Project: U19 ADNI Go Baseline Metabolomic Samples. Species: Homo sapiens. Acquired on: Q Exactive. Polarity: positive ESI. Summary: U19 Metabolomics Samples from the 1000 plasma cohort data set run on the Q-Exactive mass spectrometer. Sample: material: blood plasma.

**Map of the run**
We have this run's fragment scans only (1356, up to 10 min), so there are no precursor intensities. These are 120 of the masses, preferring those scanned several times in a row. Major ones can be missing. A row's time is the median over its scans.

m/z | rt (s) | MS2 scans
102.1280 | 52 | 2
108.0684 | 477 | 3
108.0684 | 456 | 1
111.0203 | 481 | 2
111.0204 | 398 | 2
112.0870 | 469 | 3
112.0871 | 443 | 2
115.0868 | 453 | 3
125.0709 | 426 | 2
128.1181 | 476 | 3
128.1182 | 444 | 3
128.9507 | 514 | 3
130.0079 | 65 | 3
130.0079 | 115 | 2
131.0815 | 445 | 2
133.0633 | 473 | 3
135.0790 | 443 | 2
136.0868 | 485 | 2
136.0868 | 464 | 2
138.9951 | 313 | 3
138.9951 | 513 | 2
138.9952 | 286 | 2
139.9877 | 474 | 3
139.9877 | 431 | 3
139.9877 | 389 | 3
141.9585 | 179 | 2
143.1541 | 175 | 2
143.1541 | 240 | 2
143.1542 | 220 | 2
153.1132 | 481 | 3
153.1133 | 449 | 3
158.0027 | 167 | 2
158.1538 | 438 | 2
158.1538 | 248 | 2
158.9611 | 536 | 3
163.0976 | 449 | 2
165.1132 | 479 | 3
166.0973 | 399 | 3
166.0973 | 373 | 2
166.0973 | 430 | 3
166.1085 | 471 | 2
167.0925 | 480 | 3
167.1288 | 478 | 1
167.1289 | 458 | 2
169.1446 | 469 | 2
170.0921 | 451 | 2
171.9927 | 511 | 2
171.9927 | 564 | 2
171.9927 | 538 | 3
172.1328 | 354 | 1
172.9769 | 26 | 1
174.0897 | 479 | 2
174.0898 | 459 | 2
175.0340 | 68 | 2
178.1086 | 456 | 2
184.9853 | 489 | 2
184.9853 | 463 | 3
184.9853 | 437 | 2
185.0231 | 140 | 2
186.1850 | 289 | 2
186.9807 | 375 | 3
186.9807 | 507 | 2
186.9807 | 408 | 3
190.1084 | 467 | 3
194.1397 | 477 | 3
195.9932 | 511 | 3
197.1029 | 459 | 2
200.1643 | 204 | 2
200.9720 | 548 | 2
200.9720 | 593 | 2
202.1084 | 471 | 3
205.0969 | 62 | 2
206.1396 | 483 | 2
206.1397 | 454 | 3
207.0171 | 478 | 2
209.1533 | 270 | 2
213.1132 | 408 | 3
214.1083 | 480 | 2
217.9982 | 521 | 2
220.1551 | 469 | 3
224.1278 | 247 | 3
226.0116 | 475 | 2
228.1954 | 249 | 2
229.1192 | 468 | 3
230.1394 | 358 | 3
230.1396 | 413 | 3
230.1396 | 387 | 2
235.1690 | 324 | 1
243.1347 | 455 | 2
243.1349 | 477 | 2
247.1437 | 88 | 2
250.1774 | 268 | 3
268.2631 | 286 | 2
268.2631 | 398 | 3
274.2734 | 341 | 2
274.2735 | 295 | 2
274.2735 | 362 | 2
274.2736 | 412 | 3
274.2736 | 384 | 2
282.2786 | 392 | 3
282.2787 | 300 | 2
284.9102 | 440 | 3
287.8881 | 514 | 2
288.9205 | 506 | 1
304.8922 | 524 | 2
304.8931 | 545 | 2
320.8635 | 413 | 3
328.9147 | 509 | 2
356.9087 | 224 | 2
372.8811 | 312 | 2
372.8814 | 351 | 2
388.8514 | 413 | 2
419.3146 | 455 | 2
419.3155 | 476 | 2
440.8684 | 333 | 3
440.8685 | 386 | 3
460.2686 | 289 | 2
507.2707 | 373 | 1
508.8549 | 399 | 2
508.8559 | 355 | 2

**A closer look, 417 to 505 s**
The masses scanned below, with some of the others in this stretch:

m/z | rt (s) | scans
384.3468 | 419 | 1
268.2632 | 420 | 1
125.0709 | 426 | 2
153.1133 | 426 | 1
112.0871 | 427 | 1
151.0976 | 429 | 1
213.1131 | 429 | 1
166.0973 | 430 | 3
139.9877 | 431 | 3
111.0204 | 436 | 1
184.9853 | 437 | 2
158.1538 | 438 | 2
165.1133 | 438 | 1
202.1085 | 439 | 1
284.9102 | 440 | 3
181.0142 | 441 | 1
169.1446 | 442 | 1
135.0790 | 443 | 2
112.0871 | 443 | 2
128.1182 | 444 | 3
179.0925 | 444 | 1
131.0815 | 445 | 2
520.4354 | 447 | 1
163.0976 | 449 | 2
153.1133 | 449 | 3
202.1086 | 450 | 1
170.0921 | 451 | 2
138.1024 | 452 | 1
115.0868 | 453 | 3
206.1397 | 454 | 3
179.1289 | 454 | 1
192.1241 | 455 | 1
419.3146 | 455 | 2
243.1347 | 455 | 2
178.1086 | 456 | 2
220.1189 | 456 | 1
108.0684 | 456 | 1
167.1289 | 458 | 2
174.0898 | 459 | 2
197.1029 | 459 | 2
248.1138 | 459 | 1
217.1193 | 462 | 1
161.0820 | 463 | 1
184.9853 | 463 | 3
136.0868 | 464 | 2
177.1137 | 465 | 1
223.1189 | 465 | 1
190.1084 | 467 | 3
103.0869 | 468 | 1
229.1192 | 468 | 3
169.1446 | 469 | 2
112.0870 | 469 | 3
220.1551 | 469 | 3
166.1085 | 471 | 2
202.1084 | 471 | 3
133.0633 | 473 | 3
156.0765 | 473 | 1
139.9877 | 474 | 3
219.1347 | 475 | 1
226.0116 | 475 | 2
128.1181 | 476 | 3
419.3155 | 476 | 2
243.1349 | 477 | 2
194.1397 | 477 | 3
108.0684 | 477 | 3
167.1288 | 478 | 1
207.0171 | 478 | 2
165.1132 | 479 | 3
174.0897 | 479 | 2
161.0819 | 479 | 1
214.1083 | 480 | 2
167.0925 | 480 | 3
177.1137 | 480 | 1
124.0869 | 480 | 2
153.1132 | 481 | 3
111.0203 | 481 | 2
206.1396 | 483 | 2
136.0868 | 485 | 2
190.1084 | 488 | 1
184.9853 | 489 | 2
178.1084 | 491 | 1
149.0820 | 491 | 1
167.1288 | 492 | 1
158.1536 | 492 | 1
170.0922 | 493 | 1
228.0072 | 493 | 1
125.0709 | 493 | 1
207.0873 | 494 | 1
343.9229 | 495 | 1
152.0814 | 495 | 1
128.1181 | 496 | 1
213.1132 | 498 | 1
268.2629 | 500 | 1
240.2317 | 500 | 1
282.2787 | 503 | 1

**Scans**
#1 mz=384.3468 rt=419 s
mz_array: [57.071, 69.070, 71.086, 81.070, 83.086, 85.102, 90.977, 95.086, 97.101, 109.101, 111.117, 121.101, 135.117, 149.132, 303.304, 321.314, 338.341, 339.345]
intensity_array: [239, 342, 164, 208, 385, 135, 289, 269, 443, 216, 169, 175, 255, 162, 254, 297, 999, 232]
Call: Likely formula C23H45NO3 ([M+H]+, ion C23H46NO3+). Confidence 0.98.
Peak assignments: m/z 57.071 C4H9+; m/z 69.070 C5H9+; m/z 71.086 C5H11+; m/z 81.070 C6H9+; m/z 83.086 C6H11+; m/z 85.102 C6H13+; m/z 95.086 C7H11+; m/z 97.101 C7H13+; m/z 109.101 C8H13+; m/z 111.117 C8H15+; m/z 121.101 C9H13+; m/z 135.117 C10H15+; m/z 149.132 C11H17+; m/z 303.304 C22H39+; m/z 338.341 C22H44NO+ loss of CH2O2

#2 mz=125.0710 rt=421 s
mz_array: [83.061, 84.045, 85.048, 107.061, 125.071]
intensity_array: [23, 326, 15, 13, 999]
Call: Composition C6H9N2O+; not identified further. Confidence 1.00.
Peak assignments: m/z 83.061 C4H7N2+ loss of C2H2O; m/z 84.045 C4H6NO+ loss of C2H3N; m/z 107.061 C6H7N2+ loss of H2O; m/z 125.071 precursor

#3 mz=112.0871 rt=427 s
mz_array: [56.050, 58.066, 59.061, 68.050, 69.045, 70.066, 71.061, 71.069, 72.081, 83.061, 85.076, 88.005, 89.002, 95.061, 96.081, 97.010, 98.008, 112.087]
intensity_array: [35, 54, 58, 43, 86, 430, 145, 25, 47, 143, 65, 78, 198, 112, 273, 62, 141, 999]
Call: Composition C5H10N3+; not identified further. Confidence 1.00.
Peak assignments: m/z 56.050 C3H6N+ loss of C2H4N2; m/z 58.066 C3H8N+ loss of C2H2N2; m/z 59.061 C2H7N2+ loss of C3H3N; m/z 68.050 C4H6N+ loss of CH4N2; m/z 69.045 C3H5N2+ loss of C2H5N; m/z 70.066 C4H8N+ loss of CH2N2; m/z 71.061 C3H7N2+ loss of C2H3N; m/z 72.081 C4H10N+ loss of CN2; m/z 83.061 C4H7N2+ loss of CH3N; m/z 85.076 C4H9N2+ loss of HCN; m/z 95.061 C5H7N2+ loss of NH3; m/z 112.087 precursor

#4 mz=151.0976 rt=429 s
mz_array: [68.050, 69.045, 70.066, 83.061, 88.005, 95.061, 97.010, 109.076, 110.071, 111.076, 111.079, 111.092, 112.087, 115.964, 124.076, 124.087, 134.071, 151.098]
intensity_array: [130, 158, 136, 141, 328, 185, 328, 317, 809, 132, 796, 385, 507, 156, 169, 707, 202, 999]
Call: Composition C7H11N4+; not identified further. Confidence 0.98.
Peak assignments: m/z 68.050 C4H6N+ loss of C3H5N3; m/z 69.045 C3H5N2+ loss of C4H6N2; m/z 70.066 C4H8N+ loss of C3H3N3; m/z 83.061 C4H7N2+ loss of C3H4N2; m/z 95.061 C5H7N2+ loss of C2H4N2; m/z 109.076 C6H9N2+ loss of CH2N2; m/z 110.071 C5H8N3+ loss of C2H3N; m/z 111.092 C6H11N2+ loss of CN2; m/z 112.087 C5H10N3+ loss of C2HN; m/z 124.087 C6H10N3+ loss of HCN; m/z 134.071 C7H8N3+ loss of NH3; m/z 151.098 precursor

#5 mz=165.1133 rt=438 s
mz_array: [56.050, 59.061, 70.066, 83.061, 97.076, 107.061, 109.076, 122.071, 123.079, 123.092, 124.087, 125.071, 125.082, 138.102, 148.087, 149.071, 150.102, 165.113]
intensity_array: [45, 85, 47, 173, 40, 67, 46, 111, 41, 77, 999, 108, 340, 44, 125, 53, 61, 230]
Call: Composition C8H13N4+; not identified further. Confidence 1.00.
Peak assignments: m/z 56.050 C3H6N+ loss of C5H7N3; m/z 59.061 C2H7N2+ loss of C6H6N2; m/z 70.066 C4H8N+ loss of C4H5N3; m/z 83.061 C4H7N2+ loss of C4H6N2; m/z 107.061 C6H7N2+ loss of C2H6N2; m/z 109.076 C6H9N2+ loss of C2H4N2; m/z 122.071 C6H8N3+ loss of C2H5N; m/z 123.092 C7H11N2+ loss of CH2N2; m/z 124.087 C6H10N3+ loss of C2H3N; m/z 125.082 C5H9N4+ loss of C3H4; m/z 138.102 C7H12N3+ loss of HCN; m/z 148.087 C8H10N3+ loss of NH3; m/z 165.113 precursor

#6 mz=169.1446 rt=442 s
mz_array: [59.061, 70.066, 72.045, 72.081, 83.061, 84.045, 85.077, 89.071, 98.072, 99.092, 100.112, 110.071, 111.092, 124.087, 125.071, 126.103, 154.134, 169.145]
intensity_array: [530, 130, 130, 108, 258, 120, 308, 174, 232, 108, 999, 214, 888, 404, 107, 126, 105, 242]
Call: Composition C8H17N4+; not identified further. Confidence 0.99.
Peak assignments: m/z 59.061 C2H7N2+ loss of C6H10N2; m/z 70.066 C4H8N+ loss of C4H9N3; m/z 72.081 C4H10N+ loss of C4H7N3; m/z 83.061 C4H7N2+ loss of C4H10N2; m/z 85.077 C4H9N2+ loss of C4H8N2; m/z 98.072 C4H8N3+ loss of C4H9N; m/z 99.092 C5H11N2+ loss of C3H6N2; m/z 100.112 C6H14N+ loss of C2H3N3; m/z 110.071 C5H8N3+ loss of C3H9N; m/z 111.092 C6H11N2+ loss of C2H6N2; m/z 124.087 C6H10N3+ loss of C2H7N; m/z 126.103 C6H12N3+ loss of C2H5N; m/z 169.145 precursor

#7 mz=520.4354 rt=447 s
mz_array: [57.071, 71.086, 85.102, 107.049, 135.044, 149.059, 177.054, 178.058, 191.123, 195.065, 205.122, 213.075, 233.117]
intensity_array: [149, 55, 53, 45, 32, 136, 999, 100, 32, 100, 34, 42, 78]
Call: Likely formula C32H54O4 ([M+NH4]+, ion C32H58NO4+). Confidence 0.95.
Peak assignments: m/z 57.071 C4H9+; m/z 71.086 C5H11+; m/z 85.102 C6H13+; m/z 107.049 C7H7O+; m/z 149.059 C9H9O2+; m/z 177.054 C10H9O3+; m/z 195.065 C10H11O4+; m/z 233.117 C14H17O3+

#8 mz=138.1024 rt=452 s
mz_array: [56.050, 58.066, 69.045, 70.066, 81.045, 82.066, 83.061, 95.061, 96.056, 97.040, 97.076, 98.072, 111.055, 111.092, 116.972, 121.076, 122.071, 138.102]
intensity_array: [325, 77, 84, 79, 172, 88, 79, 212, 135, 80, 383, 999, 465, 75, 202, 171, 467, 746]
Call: Composition C7H12N3+; not identified further. Confidence 0.96.
Peak assignments: m/z 56.050 C3H6N+ loss of C4H6N2; m/z 58.066 C3H8N+ loss of C4H4N2; m/z 69.045 C3H5N2+ loss of C4H7N; m/z 70.066 C4H8N+ loss of C3H4N2; m/z 81.045 C4H5N2+ loss of C3H7N; m/z 82.066 C5H8N+ loss of C2H4N2; m/z 83.061 C4H7N2+ loss of C3H5N; m/z 95.061 C5H7N2+ loss of C2H5N; m/z 96.056 C4H6N3+ loss of C3H6; m/z 97.076 C5H9N2+ loss of C2H3N; m/z 98.072 C4H8N3+ loss of C3H4; m/z 111.092 C6H11N2+ loss of HCN; m/z 121.076 C7H9N2+ loss of NH3; m/z 122.071 C6H8N3+ loss of CH4; m/z 138.102 precursor

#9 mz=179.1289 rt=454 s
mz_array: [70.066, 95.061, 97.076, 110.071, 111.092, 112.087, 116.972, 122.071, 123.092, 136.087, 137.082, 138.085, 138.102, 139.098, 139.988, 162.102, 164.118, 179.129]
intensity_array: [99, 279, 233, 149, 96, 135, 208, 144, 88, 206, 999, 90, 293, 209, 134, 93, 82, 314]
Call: Composition C9H15N4+; not identified further. Confidence 1.00.
Peak assignments: m/z 70.066 C4H8N+ loss of C5H7N3; m/z 95.061 C5H7N2+ loss of C4H8N2; m/z 97.076 C5H9N2+ loss of C4H6N2; m/z 110.071 C5H8N3+ loss of C4H7N; m/z 111.092 C6H11N2+ loss of C3H4N2; m/z 112.087 C5H10N3+ loss of C4H5N; m/z 122.071 C6H8N3+ loss of C3H7N; m/z 123.092 C7H11N2+ loss of C2H4N2; m/z 136.087 C7H10N3+ loss of C2H5N; m/z 137.082 C6H9N4+ loss of C3H6; m/z 138.102 C7H12N3+ loss of C2H3N; m/z 139.098 C6H11N4+ loss of C3H4; m/z 162.102 C9H12N3+ loss of NH3; m/z 179.129 precursor

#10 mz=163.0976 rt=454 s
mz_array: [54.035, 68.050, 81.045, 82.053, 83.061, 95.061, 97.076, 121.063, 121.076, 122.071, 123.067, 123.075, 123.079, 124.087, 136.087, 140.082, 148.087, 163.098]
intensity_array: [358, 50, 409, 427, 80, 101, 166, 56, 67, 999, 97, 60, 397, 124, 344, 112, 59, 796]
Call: Composition C8H11N4+; not identified further. Confidence 1.00.
Peak assignments: m/z 54.035 C3H4N+ loss of C5H7N3; m/z 68.050 C4H6N+ loss of C4H5N3; m/z 81.045 C4H5N2+ loss of C4H6N2; m/z 83.061 C4H7N2+ loss of C4H4N2; m/z 95.061 C5H7N2+ loss of C3H4N2; m/z 97.076 C5H9N2+ loss of C3H2N2; m/z 121.076 C7H9N2+ loss of CH2N2; m/z 122.071 C6H8N3+ loss of C2H3N; m/z 123.067 C5H7N4+ loss of C3H4; m/z 123.079 C6H9N3+•; m/z 124.087 C6H10N3+ loss of C2HN; m/z 136.087 C7H10N3+ loss of HCN; m/z 163.098 precursor

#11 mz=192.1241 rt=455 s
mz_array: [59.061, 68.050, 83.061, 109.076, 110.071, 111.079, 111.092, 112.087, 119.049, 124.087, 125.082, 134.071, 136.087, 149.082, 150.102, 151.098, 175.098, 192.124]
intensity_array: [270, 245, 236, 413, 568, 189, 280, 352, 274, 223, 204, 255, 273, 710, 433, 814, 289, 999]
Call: Composition C9H14N5+; not identified further. Confidence 0.96.
Peak assignments: m/z 59.061 C2H7N2+ loss of C7H7N3; m/z 68.050 C4H6N+ loss of C5H8N4; m/z 83.061 C4H7N2+ loss of C5H7N3; m/z 109.076 C6H9N2+ loss of C3H5N3; m/z 110.071 C5H8N3+ loss of C4H6N2; m/z 111.092 C6H11N2+ loss of C3H3N3; m/z 112.087 C5H10N3+ loss of C4H4N2; m/z 124.087 C6H10N3+ loss of C3H4N2; m/z 125.082 C5H9N4+ loss of C4H5N; m/z 134.071 C7H8N3+ loss of C2H6N2; m/z 136.087 C7H10N3+ loss of C2H4N2; m/z 149.082 C7H9N4+ loss of C2H5N; m/z 150.102 C8H12N3+ loss of CH2N2; m/z 151.098 C7H11N4+ loss of C2H3N; m/z 175.098 C9H11N4+ loss of NH3; m/z 192.124 precursor

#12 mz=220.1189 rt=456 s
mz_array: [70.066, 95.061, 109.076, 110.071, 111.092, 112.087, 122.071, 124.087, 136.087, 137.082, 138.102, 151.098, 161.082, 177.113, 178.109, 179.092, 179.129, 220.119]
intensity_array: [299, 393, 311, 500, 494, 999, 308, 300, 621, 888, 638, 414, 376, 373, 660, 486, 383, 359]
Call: Tentative composition C10H14N5O+. Confidence 0.64.
Peak assignments: m/z 70.066 C4H8N+ loss of C6H6N4O; m/z 95.061 C5H7N2+ loss of C5H7N3O; m/z 109.076 C6H9N2+ loss of C4H5N3O; m/z 110.071 C5H8N3+ loss of C5H6N2O; m/z 111.092 C6H11N2+ loss of C4H3N3O; m/z 112.087 C5H10N3+ loss of C5H4N2O; m/z 122.071 C6H8N3+ loss of C4H6N2O; m/z 124.087 C6H10N3+ loss of C4H4N2O; m/z 136.087 C7H10N3+ loss of C3H4N2O; m/z 137.082 C6H9N4+ loss of C4H5NO; m/z 138.102 C7H12N3+ loss of C3H2N2O; m/z 151.098 C7H11N4+ loss of C3H3NO; m/z 161.082 C8H9N4+ loss of C2H5NO; m/z 178.109 C8H12N5+ loss of C2H2O; m/z 179.092 C8H11N4O+ loss of C2H3N; m/z 220.119 precursor

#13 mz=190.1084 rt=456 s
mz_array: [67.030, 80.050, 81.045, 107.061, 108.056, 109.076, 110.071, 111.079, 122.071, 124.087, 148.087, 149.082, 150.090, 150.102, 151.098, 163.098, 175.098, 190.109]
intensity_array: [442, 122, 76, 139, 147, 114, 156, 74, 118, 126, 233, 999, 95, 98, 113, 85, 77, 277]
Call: Composition C9H12N5+; not identified further. Confidence 0.99.
Peak assignments: m/z 67.030 C3H3N2+ loss of C6H9N3; m/z 80.050 C5H6N+ loss of C4H6N4; m/z 81.045 C4H5N2+ loss of C5H7N3; m/z 107.061 C6H7N2+ loss of C3H5N3; m/z 108.056 C5H6N3+ loss of C4H6N2; m/z 109.076 C6H9N2+ loss of C3H3N3; m/z 110.071 C5H8N3+ loss of C4H4N2; m/z 122.071 C6H8N3+ loss of C3H4N2; m/z 124.087 C6H10N3+ loss of C3H2N2; m/z 148.087 C8H10N3+ loss of CH2N2; m/z 149.082 C7H9N4+ loss of C2H3N; m/z 150.102 C8H12N3+ loss of CN2; m/z 151.098 C7H11N4+ loss of C2HN; m/z 163.098 C8H11N4+ loss of HCN; m/z 190.109 precursor

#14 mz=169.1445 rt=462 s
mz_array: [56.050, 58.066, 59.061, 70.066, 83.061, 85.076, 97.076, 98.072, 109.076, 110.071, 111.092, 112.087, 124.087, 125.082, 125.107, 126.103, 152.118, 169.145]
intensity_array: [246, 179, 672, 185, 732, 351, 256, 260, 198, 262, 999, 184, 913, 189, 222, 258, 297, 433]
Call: Composition C8H17N4+; not identified further. Confidence 0.99.
Peak assignments: m/z 56.050 C3H6N+ loss of C5H11N3; m/z 58.066 C3H8N+ loss of C5H9N3; m/z 59.061 C2H7N2+ loss of C6H10N2; m/z 70.066 C4H8N+ loss of C4H9N3; m/z 83.061 C4H7N2+ loss of C4H10N2; m/z 85.076 C4H9N2+ loss of C4H8N2; m/z 97.076 C5H9N2+ loss of C3H8N2; m/z 98.072 C4H8N3+ loss of C4H9N; m/z 109.076 C6H9N2+ loss of C2H8N2; m/z 110.071 C5H8N3+ loss of C3H9N; m/z 111.092 C6H11N2+ loss of C2H6N2; m/z 112.087 C5H10N3+ loss of C3H7N; m/z 124.087 C6H10N3+ loss of C2H7N; m/z 125.082 C5H9N4+ loss of C3H8; m/z 125.107 C7H13N2+ loss of CH4N2; m/z 126.103 C6H12N3+ loss of C2H5N; m/z 152.118 C8H14N3+ loss of NH3; m/z 169.145 precursor

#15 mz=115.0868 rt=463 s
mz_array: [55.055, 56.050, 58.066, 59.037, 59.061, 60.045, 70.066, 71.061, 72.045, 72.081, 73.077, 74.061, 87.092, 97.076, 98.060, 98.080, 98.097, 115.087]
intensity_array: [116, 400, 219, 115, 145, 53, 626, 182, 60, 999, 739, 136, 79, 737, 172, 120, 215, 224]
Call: Likely formula C5H10N2O ([M+H]+, ion C5H11N2O+). Confidence 0.91.
Peak assignments: m/z 55.055 C4H7+ loss of CH4N2O; m/z 56.050 C3H6N+ loss of C2H5NO; m/z 58.066 C3H8N+ loss of C2H3NO; m/z 59.061 C2H7N2+ loss of C3H4O; m/z 60.045 C2H6NO+ loss of C3H5N; m/z 70.066 C4H8N+ loss of CH3NO; m/z 71.061 C3H7N2+ loss of C2H4O; m/z 72.045 C3H6NO+ loss of C2H5N; m/z 72.081 C4H10N+ loss of HNCO; m/z 73.077 C3H9N2+ loss of C2H2O; m/z 74.061 C3H8NO+ loss of C2H3N; m/z 87.092 C4H11N2+ loss of CO; m/z 97.076 C5H9N2+ loss of H2O; m/z 98.060 C5H8NO+ loss of NH3; m/z 115.087 precursor

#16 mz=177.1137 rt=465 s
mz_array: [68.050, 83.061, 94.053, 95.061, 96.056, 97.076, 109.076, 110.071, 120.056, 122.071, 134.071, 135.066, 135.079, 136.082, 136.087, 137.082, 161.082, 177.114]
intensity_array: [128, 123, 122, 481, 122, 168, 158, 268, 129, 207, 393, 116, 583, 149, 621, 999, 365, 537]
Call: Composition C9H13N4+; not identified further. Confidence 0.91.
Peak assignments: m/z 68.050 C4H6N+ loss of C5H7N3; m/z 83.061 C4H7N2+ loss of C5H6N2; m/z 94.053 C5H6N2+•; m/z 95.061 C5H7N2+ loss of C4H6N2; m/z 96.056 C4H6N3+ loss of C5H7N; m/z 97.076 C5H9N2+ loss of C4H4N2; m/z 109.076 C6H9N2+ loss of C3H4N2; m/z 110.071 C5H8N3+ loss of C4H5N; m/z 120.056 C6H6N3+ loss of C3H7N; m/z 122.071 C6H8N3+ loss of C3H5N; m/z 134.071 C7H8N3+ loss of C2H5N; m/z 135.066 C6H7N4+ loss of C3H6; m/z 135.079 C7H9N3+•; m/z 136.087 C7H10N3+ loss of C2H3N; m/z 137.082 C6H9N4+ loss of C3H4; m/z 161.082 C8H9N4+ loss of CH4; m/z 177.114 precursor

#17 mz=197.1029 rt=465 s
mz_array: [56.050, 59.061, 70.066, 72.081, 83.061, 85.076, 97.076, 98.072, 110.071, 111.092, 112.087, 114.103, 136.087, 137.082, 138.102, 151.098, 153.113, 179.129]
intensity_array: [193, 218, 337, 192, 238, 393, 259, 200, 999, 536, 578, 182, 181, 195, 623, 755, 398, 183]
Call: Tentative composition C8H13N4O2+. Confidence 0.88.
Peak assignments: m/z 56.050 C3H6N+ loss of C5H7N3O2; m/z 59.061 C2H7N2+ loss of C6H6N2O2; m/z 70.066 C4H8N+ loss of C4H5N3O2; m/z 72.081 C4H10N+ loss of C4H3N3O2; m/z 83.061 C4H7N2+ loss of C4H6N2O2; m/z 85.076 C4H9N2+ loss of C4H4N2O2; m/z 97.076 C5H9N2+ loss of C3H4N2O2; m/z 98.072 C4H8N3+ loss of C4H5NO2; m/z 110.071 C5H8N3+ loss of C3H5NO2; m/z 111.092 C6H11N2+ loss of C2H2N2O2; m/z 112.087 C5H10N3+ loss of C3H3NO2; m/z 114.103 C5H12N3+ loss of C3HNO2; m/z 136.087 C7H10N3+ loss of CH3NO2; m/z 137.082 C6H9N4+ loss of C2H4O2; m/z 138.102 C7H12N3+ loss of CHNO2; m/z 151.098 C7H11N4+ loss of CH2O2; m/z 153.113 C7H13N4+ loss of CO2

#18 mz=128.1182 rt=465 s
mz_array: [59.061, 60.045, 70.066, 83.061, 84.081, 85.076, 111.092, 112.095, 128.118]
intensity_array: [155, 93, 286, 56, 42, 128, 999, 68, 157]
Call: Composition C6H14N3+; not identified further. Confidence 1.00.
Chance of each structure for C6H13N3 [M+H]+: 2-(2-methyl-4,5-dihydroimidazol-1-yl)ethanamine, CC1=NCCN1CCN 0.10; not listed 0.90
Peak assignments: m/z 59.061 C2H7N2+ loss of C4H7N; m/z 70.066 C4H8N+ loss of C2H6N2; m/z 83.061 C4H7N2+ loss of C2H7N; m/z 84.081 C5H10N+ loss of CH4N2; m/z 85.076 C4H9N2+ loss of C2H5N; m/z 111.092 C6H11N2+ loss of NH3; m/z 128.118 precursor

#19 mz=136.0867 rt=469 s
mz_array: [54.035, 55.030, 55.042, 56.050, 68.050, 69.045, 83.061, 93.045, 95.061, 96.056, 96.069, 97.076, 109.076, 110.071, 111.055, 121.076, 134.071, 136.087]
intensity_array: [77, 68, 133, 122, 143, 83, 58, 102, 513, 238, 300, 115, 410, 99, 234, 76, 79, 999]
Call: Composition C7H10N3+; not identified further. Confidence 0.94.
Peak assignments: m/z 54.035 C3H4N+ loss of C4H6N2; m/z 55.030 C2H3N2+ loss of C5H7N; m/z 56.050 C3H6N+ loss of C4H4N2; m/z 68.050 C4H6N+ loss of C3H4N2; m/z 69.045 C3H5N2+ loss of C4H5N; m/z 83.061 C4H7N2+ loss of C3H3N; m/z 93.045 C5H5N2+ loss of C2H5N; m/z 95.061 C5H7N2+ loss of C2H3N; m/z 96.056 C4H6N3+ loss of C3H4; m/z 97.076 C5H9N2+ loss of C2HN; m/z 109.076 C6H9N2+ loss of HCN; m/z 110.071 C5H8N3+ loss of C2H2; m/z 136.087 precursor

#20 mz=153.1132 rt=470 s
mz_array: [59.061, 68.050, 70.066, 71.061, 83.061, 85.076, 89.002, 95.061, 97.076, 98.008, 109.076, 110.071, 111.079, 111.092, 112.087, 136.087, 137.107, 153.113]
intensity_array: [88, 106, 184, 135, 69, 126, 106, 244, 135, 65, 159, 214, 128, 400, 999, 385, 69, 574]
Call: Composition C7H13N4+; not identified further. Confidence 1.00.
Peak assignments: m/z 59.061 C2H7N2+ loss of C5H6N2; m/z 68.050 C4H6N+ loss of C3H7N3; m/z 70.066 C4H8N+ loss of C3H5N3; m/z 71.061 C3H7N2+ loss of C4H6N2; m/z 83.061 C4H7N2+ loss of C3H6N2; m/z 85.076 C4H9N2+ loss of C3H4N2; m/z 95.061 C5H7N2+ loss of C2H6N2; m/z 97.076 C5H9N2+ loss of C2H4N2; m/z 109.076 C6H9N2+ loss of CH4N2; m/z 110.071 C5H8N3+ loss of C2H5N; m/z 111.092 C6H11N2+ loss of CH2N2; m/z 112.087 C5H10N3+ loss of C2H3N; m/z 136.087 C7H10N3+ loss of NH3; m/z 153.113 precursor

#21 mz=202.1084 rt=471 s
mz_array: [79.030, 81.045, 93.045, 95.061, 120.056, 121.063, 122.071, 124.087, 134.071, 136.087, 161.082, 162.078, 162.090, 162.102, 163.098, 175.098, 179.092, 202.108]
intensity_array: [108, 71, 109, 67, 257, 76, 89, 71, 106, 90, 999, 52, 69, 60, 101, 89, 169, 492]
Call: Composition C10H12N5+; not identified further. Confidence 0.99.
Peak assignments: m/z 79.030 C4H3N2+ loss of C6H9N3; m/z 81.045 C4H5N2+ loss of C6H7N3; m/z 93.045 C5H5N2+ loss of C5H7N3; m/z 95.061 C5H7N2+ loss of C5H5N3; m/z 120.056 C6H6N3+ loss of C4H6N2; m/z 122.071 C6H8N3+ loss of C4H4N2; m/z 124.087 C6H10N3+ loss of C4H2N2; m/z 134.071 C7H8N3+ loss of C3H4N2; m/z 136.087 C7H10N3+ loss of C3H2N2; m/z 161.082 C8H9N4+ loss of C2H3N; m/z 162.078 C7H8N5+ loss of C3H4; m/z 162.102 C9H12N3+ loss of CN2; m/z 163.098 C8H11N4+ loss of C2HN; m/z 175.098 C9H11N4+ loss of HCN; m/z 202.108 precursor

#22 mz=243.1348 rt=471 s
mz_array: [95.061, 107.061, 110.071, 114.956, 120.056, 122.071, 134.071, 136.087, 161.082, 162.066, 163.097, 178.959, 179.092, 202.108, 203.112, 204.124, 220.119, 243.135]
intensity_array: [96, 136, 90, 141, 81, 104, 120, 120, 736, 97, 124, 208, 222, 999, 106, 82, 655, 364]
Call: Composition C12H15N6+; not identified further. This ion alone may not settle the call. Confidence 0.97.
Peak assignments: m/z 95.061 C5H7N2+ loss of C7H8N4; m/z 107.061 C6H7N2+ loss of C6H8N4; m/z 110.071 C5H8N3+ loss of C7H7N3; m/z 120.056 C6H6N3+ loss of C6H9N3; m/z 122.071 C6H8N3+ loss of C6H7N3; m/z 134.071 C7H8N3+ loss of C5H7N3; m/z 136.087 C7H10N3+ loss of C5H5N3; m/z 161.082 C8H9N4+ loss of C4H6N2; m/z 163.097 C8H11N4+ loss of C4H4N2; m/z 202.108 C10H12N5+ loss of C2H3N; m/z 204.124 C10H14N5+ loss of C2HN; m/z 243.135 precursor

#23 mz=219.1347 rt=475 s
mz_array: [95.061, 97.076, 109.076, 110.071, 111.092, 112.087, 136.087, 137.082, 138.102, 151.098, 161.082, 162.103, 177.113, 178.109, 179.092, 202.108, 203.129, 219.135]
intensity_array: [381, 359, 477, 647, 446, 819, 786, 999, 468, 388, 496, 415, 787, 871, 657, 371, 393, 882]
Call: Composition C10H15N6+; not identified further. Confidence 0.97.
Peak assignments: m/z 95.061 C5H7N2+ loss of C5H8N4; m/z 97.076 C5H9N2+ loss of C5H6N4; m/z 109.076 C6H9N2+ loss of C4H6N4; m/z 110.071 C5H8N3+ loss of C5H7N3; m/z 111.092 C6H11N2+ loss of C4H4N4; m/z 112.087 C5H10N3+ loss of C5H5N3; m/z 136.087 C7H10N3+ loss of C3H5N3; m/z 137.082 C6H9N4+ loss of C4H6N2; m/z 138.102 C7H12N3+ loss of C3H3N3; m/z 151.098 C7H11N4+ loss of C3H4N2; m/z 161.082 C8H9N4+ loss of C2H6N2; m/z 162.103 C9H12N3+ loss of CH3N3; m/z 178.109 C8H12N5+ loss of C2H3N; m/z 202.108 C10H12N5+ loss of NH3; m/z 219.135 precursor

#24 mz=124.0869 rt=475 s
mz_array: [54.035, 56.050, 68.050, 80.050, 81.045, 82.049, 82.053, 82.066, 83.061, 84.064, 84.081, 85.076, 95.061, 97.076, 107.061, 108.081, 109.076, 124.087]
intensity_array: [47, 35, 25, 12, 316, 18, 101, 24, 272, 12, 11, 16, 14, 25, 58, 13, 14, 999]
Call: Composition C6H10N3+; not identified further. Confidence 1.00.
Peak assignments: m/z 54.035 C3H4N+ loss of C3H6N2; m/z 56.050 C3H6N+ loss of C3H4N2; m/z 68.050 C4H6N+ loss of C2H4N2; m/z 81.045 C4H5N2+ loss of C2H5N; m/z 82.066 C5H8N+ loss of CH2N2; m/z 83.061 C4H7N2+ loss of C2H3N; m/z 85.076 C4H9N2+ loss of C2HN; m/z 95.061 C5H7N2+ loss of CH3N; m/z 97.076 C5H9N2+ loss of HCN; m/z 107.061 C6H7N2+ loss of NH3; m/z 124.087 precursor

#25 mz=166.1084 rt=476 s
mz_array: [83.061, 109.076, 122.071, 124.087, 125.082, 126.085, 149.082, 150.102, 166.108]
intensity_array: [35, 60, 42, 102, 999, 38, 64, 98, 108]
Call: Composition C7H12N5+; not identified further. Confidence 1.00.
Peak assignments: m/z 109.076 C6H9N2+ loss of CH3N3; m/z 122.071 C6H8N3+ loss of CH4N2; m/z 124.087 C6H10N3+ loss of CH2N2; m/z 125.082 C5H9N4+ loss of C2H3N; m/z 149.082 C7H9N4+ loss of NH3; m/z 166.108 precursor

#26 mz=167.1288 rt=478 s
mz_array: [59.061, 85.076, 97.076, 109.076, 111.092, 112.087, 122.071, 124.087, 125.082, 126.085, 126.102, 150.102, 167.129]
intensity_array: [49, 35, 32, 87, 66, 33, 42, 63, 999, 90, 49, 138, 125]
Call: Composition C8H15N4+; not identified further. Confidence 1.00.
Peak assignments: m/z 59.061 C2H7N2+ loss of C6H8N2; m/z 109.076 C6H9N2+ loss of C2H6N2; m/z 111.092 C6H11N2+ loss of C2H4N2; m/z 122.071 C6H8N3+ loss of C2H7N; m/z 124.087 C6H10N3+ loss of C2H5N; m/z 125.082 C5H9N4+ loss of C3H6; m/z 126.102 C6H12N3+ loss of C2H3N; m/z 150.102 C8H12N3+ loss of NH3; m/z 167.129 precursor

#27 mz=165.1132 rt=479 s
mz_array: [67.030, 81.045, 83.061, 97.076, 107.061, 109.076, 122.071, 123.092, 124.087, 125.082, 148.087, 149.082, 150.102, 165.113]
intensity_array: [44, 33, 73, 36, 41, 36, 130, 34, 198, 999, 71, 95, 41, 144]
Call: Composition C8H13N4+; not identified further. Confidence 0.95.
Peak assignments: m/z 67.030 C3H3N2+ loss of C5H10N2; m/z 83.061 C4H7N2+ loss of C4H6N2; m/z 107.061 C6H7N2+ loss of C2H6N2; m/z 122.071 C6H8N3+ loss of C2H5N; m/z 124.087 C6H10N3+ loss of C2H3N; m/z 125.082 C5H9N4+ loss of C3H4; m/z 148.087 C8H10N3+ loss of NH3; m/z 149.082 C7H9N4+ loss of CH4; m/z 165.113 precursor

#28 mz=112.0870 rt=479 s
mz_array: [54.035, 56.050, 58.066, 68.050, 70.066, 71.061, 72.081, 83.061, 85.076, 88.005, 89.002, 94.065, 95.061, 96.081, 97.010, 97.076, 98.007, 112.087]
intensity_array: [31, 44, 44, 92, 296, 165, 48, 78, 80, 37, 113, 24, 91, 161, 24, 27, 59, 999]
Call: Composition C5H10N3+; not identified further. Confidence 1.00.
Peak assignments: m/z 54.035 C3H4N+ loss of C2H6N2; m/z 56.050 C3H6N+ loss of C2H4N2; m/z 58.066 C3H8N+ loss of C2H2N2; m/z 68.050 C4H6N+ loss of CH4N2; m/z 70.066 C4H8N+ loss of CH2N2; m/z 71.061 C3H7N2+ loss of C2H3N; m/z 72.081 C4H10N+ loss of CN2; m/z 83.061 C4H7N2+ loss of CH3N; m/z 85.076 C4H9N2+ loss of HCN; m/z 95.061 C5H7N2+ loss of NH3; m/z 112.087 precursor

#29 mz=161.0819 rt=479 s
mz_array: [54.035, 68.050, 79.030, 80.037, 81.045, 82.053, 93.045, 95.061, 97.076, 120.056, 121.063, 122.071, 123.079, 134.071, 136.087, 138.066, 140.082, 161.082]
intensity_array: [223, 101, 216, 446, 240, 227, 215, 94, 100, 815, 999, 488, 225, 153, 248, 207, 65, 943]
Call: Composition C8H9N4+; not identified further. Confidence 1.00.
Peak assignments: m/z 54.035 C3H4N+ loss of C5H5N3; m/z 68.050 C4H6N+ loss of C4H3N3; m/z 79.030 C4H3N2+ loss of C4H6N2; m/z 80.037 C4H4N2+•; m/z 81.045 C4H5N2+ loss of C4H4N2; m/z 93.045 C5H5N2+ loss of C3H4N2; m/z 95.061 C5H7N2+ loss of C3H2N2; m/z 120.056 C6H6N3+ loss of C2H3N; m/z 121.063 C6H7N3+•; m/z 122.071 C6H8N3+ loss of C2HN; m/z 134.071 C7H8N3+ loss of HCN; m/z 161.082 precursor

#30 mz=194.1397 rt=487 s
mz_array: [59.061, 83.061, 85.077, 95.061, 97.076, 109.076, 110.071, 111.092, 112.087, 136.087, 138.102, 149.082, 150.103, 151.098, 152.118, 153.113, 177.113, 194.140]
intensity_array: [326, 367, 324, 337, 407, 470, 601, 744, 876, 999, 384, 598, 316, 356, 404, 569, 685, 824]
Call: Composition C9H16N5+; not identified further. Confidence 0.99.
Peak assignments: m/z 59.061 C2H7N2+ loss of C7H9N3; m/z 83.061 C4H7N2+ loss of C5H9N3; m/z 85.077 C4H9N2+ loss of C5H7N3; m/z 95.061 C5H7N2+ loss of C4H9N3; m/z 97.076 C5H9N2+ loss of C4H7N3; m/z 109.076 C6H9N2+ loss of C3H7N3; m/z 110.071 C5H8N3+ loss of C4H8N2; m/z 111.092 C6H11N2+ loss of C3H5N3; m/z 112.087 C5H10N3+ loss of C4H6N2; m/z 136.087 C7H10N3+ loss of C2H6N2; m/z 138.102 C7H12N3+ loss of C2H4N2; m/z 149.082 C7H9N4+ loss of C2H7N; m/z 150.103 C8H12N3+ loss of CH4N2; m/z 151.098 C7H11N4+ loss of C2H5N; m/z 152.118 C8H14N3+ loss of CH2N2; m/z 153.113 C7H13N4+ loss of C2H3N; m/z 194.140 precursor

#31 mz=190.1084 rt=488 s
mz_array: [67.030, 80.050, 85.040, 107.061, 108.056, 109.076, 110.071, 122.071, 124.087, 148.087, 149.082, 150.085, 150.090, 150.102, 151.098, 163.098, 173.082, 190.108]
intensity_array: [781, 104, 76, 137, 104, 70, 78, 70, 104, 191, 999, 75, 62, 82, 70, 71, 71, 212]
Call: Composition C9H12N5+; not identified further. Confidence 0.99.
Peak assignments: m/z 67.030 C3H3N2+ loss of C6H9N3; m/z 80.050 C5H6N+ loss of C4H6N4; m/z 107.061 C6H7N2+ loss of C3H5N3; m/z 108.056 C5H6N3+ loss of C4H6N2; m/z 109.076 C6H9N2+ loss of C3H3N3; m/z 110.071 C5H8N3+ loss of C4H4N2; m/z 122.071 C6H8N3+ loss of C3H4N2; m/z 124.087 C6H10N3+ loss of C3H2N2; m/z 148.087 C8H10N3+ loss of CH2N2; m/z 149.082 C7H9N4+ loss of C2H3N; m/z 150.102 C8H12N3+ loss of CN2; m/z 151.098 C7H11N4+ loss of C2HN; m/z 163.098 C8H11N4+ loss of HCN; m/z 173.082 C9H9N4+ loss of NH3; m/z 190.108 precursor

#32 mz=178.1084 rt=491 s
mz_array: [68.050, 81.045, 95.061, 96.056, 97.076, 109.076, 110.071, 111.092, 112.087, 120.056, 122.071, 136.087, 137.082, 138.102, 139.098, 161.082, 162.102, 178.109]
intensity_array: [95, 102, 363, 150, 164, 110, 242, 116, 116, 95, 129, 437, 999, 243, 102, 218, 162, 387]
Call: Composition C8H12N5+; not identified further. Confidence 1.00.
Peak assignments: m/z 68.050 C4H6N+ loss of C4H6N4; m/z 81.045 C4H5N2+ loss of C4H7N3; m/z 95.061 C5H7N2+ loss of C3H5N3; m/z 96.056 C4H6N3+ loss of C4H6N2; m/z 97.076 C5H9N2+ loss of C3H3N3; m/z 109.076 C6H9N2+ loss of C2H3N3; m/z 110.071 C5H8N3+ loss of C3H4N2; m/z 111.092 C6H11N2+ loss of C2HN3; m/z 112.087 C5H10N3+ loss of C3H2N2; m/z 120.056 C6H6N3+ loss of C2H6N2; m/z 122.071 C6H8N3+ loss of C2H4N2; m/z 136.087 C7H10N3+ loss of CH2N2; m/z 137.082 C6H9N4+ loss of C2H3N; m/z 138.102 C7H12N3+ loss of CN2; m/z 139.098 C6H11N4+ loss of C2HN; m/z 161.082 C8H9N4+ loss of NH3; m/z 178.109 precursor

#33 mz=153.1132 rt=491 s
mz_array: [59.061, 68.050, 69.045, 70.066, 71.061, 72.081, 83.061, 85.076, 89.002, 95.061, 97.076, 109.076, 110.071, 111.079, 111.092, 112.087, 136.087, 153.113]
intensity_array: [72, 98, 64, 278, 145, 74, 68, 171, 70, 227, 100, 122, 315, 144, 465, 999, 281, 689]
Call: Composition C7H13N4+; not identified further. Confidence 1.00.
Peak assignments: m/z 59.061 C2H7N2+ loss of C5H6N2; m/z 68.050 C4H6N+ loss of C3H7N3; m/z 69.045 C3H5N2+ loss of C4H8N2; m/z 70.066 C4H8N+ loss of C3H5N3; m/z 71.061 C3H7N2+ loss of C4H6N2; m/z 72.081 C4H10N+ loss of C3H3N3; m/z 83.061 C4H7N2+ loss of C3H6N2; m/z 85.076 C4H9N2+ loss of C3H4N2; m/z 95.061 C5H7N2+ loss of C2H6N2; m/z 97.076 C5H9N2+ loss of C2H4N2; m/z 109.076 C6H9N2+ loss of CH4N2; m/z 110.071 C5H8N3+ loss of C2H5N; m/z 111.092 C6H11N2+ loss of CH2N2; m/z 112.087 C5H10N3+ loss of C2H3N; m/z 136.087 C7H10N3+ loss of NH3; m/z 153.113 precursor

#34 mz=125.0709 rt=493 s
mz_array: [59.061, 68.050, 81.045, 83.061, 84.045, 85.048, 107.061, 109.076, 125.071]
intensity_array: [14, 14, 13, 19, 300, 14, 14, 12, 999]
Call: Composition C6H9N2O+; not identified further. Confidence 1.00.
Peak assignments: m/z 59.061 C2H7N2+ loss of C4H2O; m/z 68.050 C4H6N+ loss of C2H3NO; m/z 81.045 C4H5N2+ loss of C2H4O; m/z 83.061 C4H7N2+ loss of C2H2O; m/z 84.045 C4H6NO+ loss of C2H3N; m/z 107.061 C6H7N2+ loss of H2O; m/z 125.071 precursor

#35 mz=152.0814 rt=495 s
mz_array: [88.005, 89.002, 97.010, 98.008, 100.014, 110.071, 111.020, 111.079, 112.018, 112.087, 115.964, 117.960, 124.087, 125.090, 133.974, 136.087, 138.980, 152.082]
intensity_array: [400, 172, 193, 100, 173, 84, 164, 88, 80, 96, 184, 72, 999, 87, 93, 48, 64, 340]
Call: Composition C7H10N3O+; not identified further. Confidence 0.98.
Chance of each structure: 1-Methyl-L-histidine, Cn1cnc(CC(N)C(=O)O)c1 as [M+H-H2O]+ 0.28; N-Methylhistidine, CNC(Cc1cnc[nH]1)C(=O)O as [M+H-H2O]+ 0.08; 3-methylhistidine, C[n+]1c[nH]cc1CC(N)C(=O)O as [M+H-H2O]+ 0.04; not listed 0.60
Peak assignments: m/z 110.071 C5H8N3+ loss of C2H2O; m/z 124.087 C6H10N3+ loss of CO; m/z 152.082 precursor

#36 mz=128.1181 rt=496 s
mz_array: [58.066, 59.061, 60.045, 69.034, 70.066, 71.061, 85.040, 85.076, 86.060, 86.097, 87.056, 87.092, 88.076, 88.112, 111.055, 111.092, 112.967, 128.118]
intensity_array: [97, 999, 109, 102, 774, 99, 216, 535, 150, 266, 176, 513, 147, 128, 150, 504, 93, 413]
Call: Composition C6H14N3+; not identified further. Confidence 1.00.
Peak assignments: m/z 58.066 C3H8N+ loss of C3H6N2; m/z 59.061 C2H7N2+ loss of C4H7N; m/z 70.066 C4H8N+ loss of C2H6N2; m/z 71.061 C3H7N2+ loss of C3H7N; m/z 85.076 C4H9N2+ loss of C2H5N; m/z 86.097 C5H12N+ loss of CH2N2; m/z 87.092 C4H11N2+ loss of C2H3N; m/z 88.112 C5H14N+ loss of CN2; m/z 111.092 C6H11N2+ loss of NH3; m/z 128.118 precursor

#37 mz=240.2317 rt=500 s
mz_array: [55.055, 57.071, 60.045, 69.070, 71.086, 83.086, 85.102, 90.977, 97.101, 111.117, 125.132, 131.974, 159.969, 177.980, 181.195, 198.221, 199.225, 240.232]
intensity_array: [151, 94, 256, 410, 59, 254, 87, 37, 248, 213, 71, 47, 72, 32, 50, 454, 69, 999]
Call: Composition C15H30NO+; not identified further. Confidence 1.00.
Peak assignments: m/z 55.055 C4H7+ loss of C11H23NO; m/z 57.071 C4H9+ loss of C11H21NO; m/z 60.045 C2H6NO+ loss of C13H24; m/z 69.070 C5H9+ loss of C10H21NO; m/z 71.086 C5H11+ loss of C10H19NO; m/z 83.086 C6H11+ loss of C9H19NO; m/z 85.102 C6H13+ loss of C9H17NO; m/z 97.101 C7H13+ loss of C8H17NO; m/z 111.117 C8H15+ loss of C7H15NO; m/z 125.132 C9H17+ loss of C6H13NO; m/z 181.195 C13H25+ loss of C2H5NO; m/z 198.221 C13H28N+ loss of C2H2O; m/z 240.232 precursor

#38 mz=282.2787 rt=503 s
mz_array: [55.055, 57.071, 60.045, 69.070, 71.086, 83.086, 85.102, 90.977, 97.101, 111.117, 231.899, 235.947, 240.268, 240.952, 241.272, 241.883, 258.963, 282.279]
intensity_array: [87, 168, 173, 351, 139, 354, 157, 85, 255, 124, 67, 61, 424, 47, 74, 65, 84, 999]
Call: Composition C18H36NO+; not identified further. Confidence 1.00.
Chance of each structure: N-[(E)-hexadec-2-enyl]acetamide, CCCCCCCCCCCCCC=CCNC(C)=O as [M+H]+ 0.44; N-[(2S,3R)-3-hydroxyhexadecan-2-yl]acetamide, CCCCCCCCCCCCCC(O)C(C)NC(C)=O as [M+H-H2O]+ 0.08; not listed 0.48
Peak assignments: m/z 55.055 C4H7+; m/z 57.071 C4H9+; m/z 60.045 C2H6NO+; m/z 69.070 C5H9+; m/z 71.086 C5H11+; m/z 83.086 C6H11+ loss of C12H25NO; m/z 85.102 C6H13+ loss of C12H23NO; m/z 97.101 C7H13+ loss of C11H23NO; m/z 111.117 C8H15+ loss of C10H21NO; m/z 240.268 C16H34N+ loss of C2H2O; m/z 282.279 precursor

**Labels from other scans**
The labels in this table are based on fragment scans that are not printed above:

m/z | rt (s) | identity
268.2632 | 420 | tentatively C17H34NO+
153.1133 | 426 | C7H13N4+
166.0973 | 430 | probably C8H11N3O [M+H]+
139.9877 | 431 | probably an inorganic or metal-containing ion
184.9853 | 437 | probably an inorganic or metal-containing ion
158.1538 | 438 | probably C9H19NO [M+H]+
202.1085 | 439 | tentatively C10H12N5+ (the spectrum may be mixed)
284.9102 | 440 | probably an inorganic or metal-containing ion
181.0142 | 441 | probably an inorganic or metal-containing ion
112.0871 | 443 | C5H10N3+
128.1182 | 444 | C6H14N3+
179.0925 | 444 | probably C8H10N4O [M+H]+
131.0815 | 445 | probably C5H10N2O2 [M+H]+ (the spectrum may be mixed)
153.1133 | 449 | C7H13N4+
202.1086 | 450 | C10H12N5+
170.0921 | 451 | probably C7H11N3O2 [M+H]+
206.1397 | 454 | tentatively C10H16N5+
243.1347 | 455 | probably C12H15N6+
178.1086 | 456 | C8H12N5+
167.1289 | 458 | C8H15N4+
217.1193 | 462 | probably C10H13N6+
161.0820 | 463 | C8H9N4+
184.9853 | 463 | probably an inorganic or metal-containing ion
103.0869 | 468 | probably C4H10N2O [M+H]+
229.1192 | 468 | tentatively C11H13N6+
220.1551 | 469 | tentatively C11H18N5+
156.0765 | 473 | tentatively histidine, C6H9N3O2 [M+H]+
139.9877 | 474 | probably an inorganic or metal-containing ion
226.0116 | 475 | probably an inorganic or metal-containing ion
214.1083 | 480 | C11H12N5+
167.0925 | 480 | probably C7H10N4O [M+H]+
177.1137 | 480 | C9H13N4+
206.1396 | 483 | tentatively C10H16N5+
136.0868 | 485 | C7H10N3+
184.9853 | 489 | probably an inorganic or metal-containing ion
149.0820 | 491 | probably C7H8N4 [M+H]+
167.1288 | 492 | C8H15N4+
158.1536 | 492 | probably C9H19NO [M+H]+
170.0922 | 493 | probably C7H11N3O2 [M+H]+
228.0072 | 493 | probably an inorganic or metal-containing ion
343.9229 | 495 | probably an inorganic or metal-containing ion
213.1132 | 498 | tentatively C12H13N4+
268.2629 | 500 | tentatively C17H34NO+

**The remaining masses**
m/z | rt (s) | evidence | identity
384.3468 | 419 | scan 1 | probably C23H45NO3 [M+H]+
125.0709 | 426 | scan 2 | C6H9N2O+
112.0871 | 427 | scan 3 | C5H10N3+
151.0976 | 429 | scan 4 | C7H11N4+
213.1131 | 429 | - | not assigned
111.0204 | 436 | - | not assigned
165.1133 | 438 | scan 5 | C8H13N4+
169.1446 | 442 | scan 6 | C8H17N4+
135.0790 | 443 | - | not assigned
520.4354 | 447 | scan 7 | probably C32H54O4 [M+NH4]+
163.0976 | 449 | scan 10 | C8H11N4+
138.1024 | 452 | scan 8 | C7H12N3+
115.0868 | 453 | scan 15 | probably C5H10N2O [M+H]+
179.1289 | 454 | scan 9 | C9H15N4+
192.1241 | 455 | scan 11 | C9H14N5+
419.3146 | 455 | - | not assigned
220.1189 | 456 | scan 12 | tentatively C10H14N5O+
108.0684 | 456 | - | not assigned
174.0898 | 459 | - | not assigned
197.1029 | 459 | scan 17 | tentatively C8H13N4O2+
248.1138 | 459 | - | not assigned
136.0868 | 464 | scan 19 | C7H10N3+
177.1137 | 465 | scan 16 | C9H13N4+
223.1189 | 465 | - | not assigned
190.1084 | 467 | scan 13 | C9H12N5+
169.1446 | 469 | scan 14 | C8H17N4+
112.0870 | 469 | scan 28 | C5H10N3+
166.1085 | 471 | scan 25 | C7H12N5+
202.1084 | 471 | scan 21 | C10H12N5+
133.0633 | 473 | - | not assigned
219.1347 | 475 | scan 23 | C10H15N6+
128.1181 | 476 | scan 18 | C6H14N3+
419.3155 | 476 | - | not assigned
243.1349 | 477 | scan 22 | probably C12H15N6+
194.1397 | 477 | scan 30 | C9H16N5+
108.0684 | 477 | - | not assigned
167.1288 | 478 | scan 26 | C8H15N4+
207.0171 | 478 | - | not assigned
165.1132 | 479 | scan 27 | C8H13N4+
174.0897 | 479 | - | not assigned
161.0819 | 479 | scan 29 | C8H9N4+
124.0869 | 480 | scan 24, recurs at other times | C6H10N3+ (perhaps background, or a peak's tail)
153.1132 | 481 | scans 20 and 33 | C7H13N4+
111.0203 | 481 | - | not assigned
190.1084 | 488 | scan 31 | C9H12N5+
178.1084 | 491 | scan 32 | C8H12N5+
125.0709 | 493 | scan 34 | C6H9N2O+
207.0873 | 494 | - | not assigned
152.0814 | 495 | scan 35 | C7H10N3O+
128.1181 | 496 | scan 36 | C6H14N3+
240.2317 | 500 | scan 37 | C15H30NO+
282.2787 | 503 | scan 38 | C18H36NO+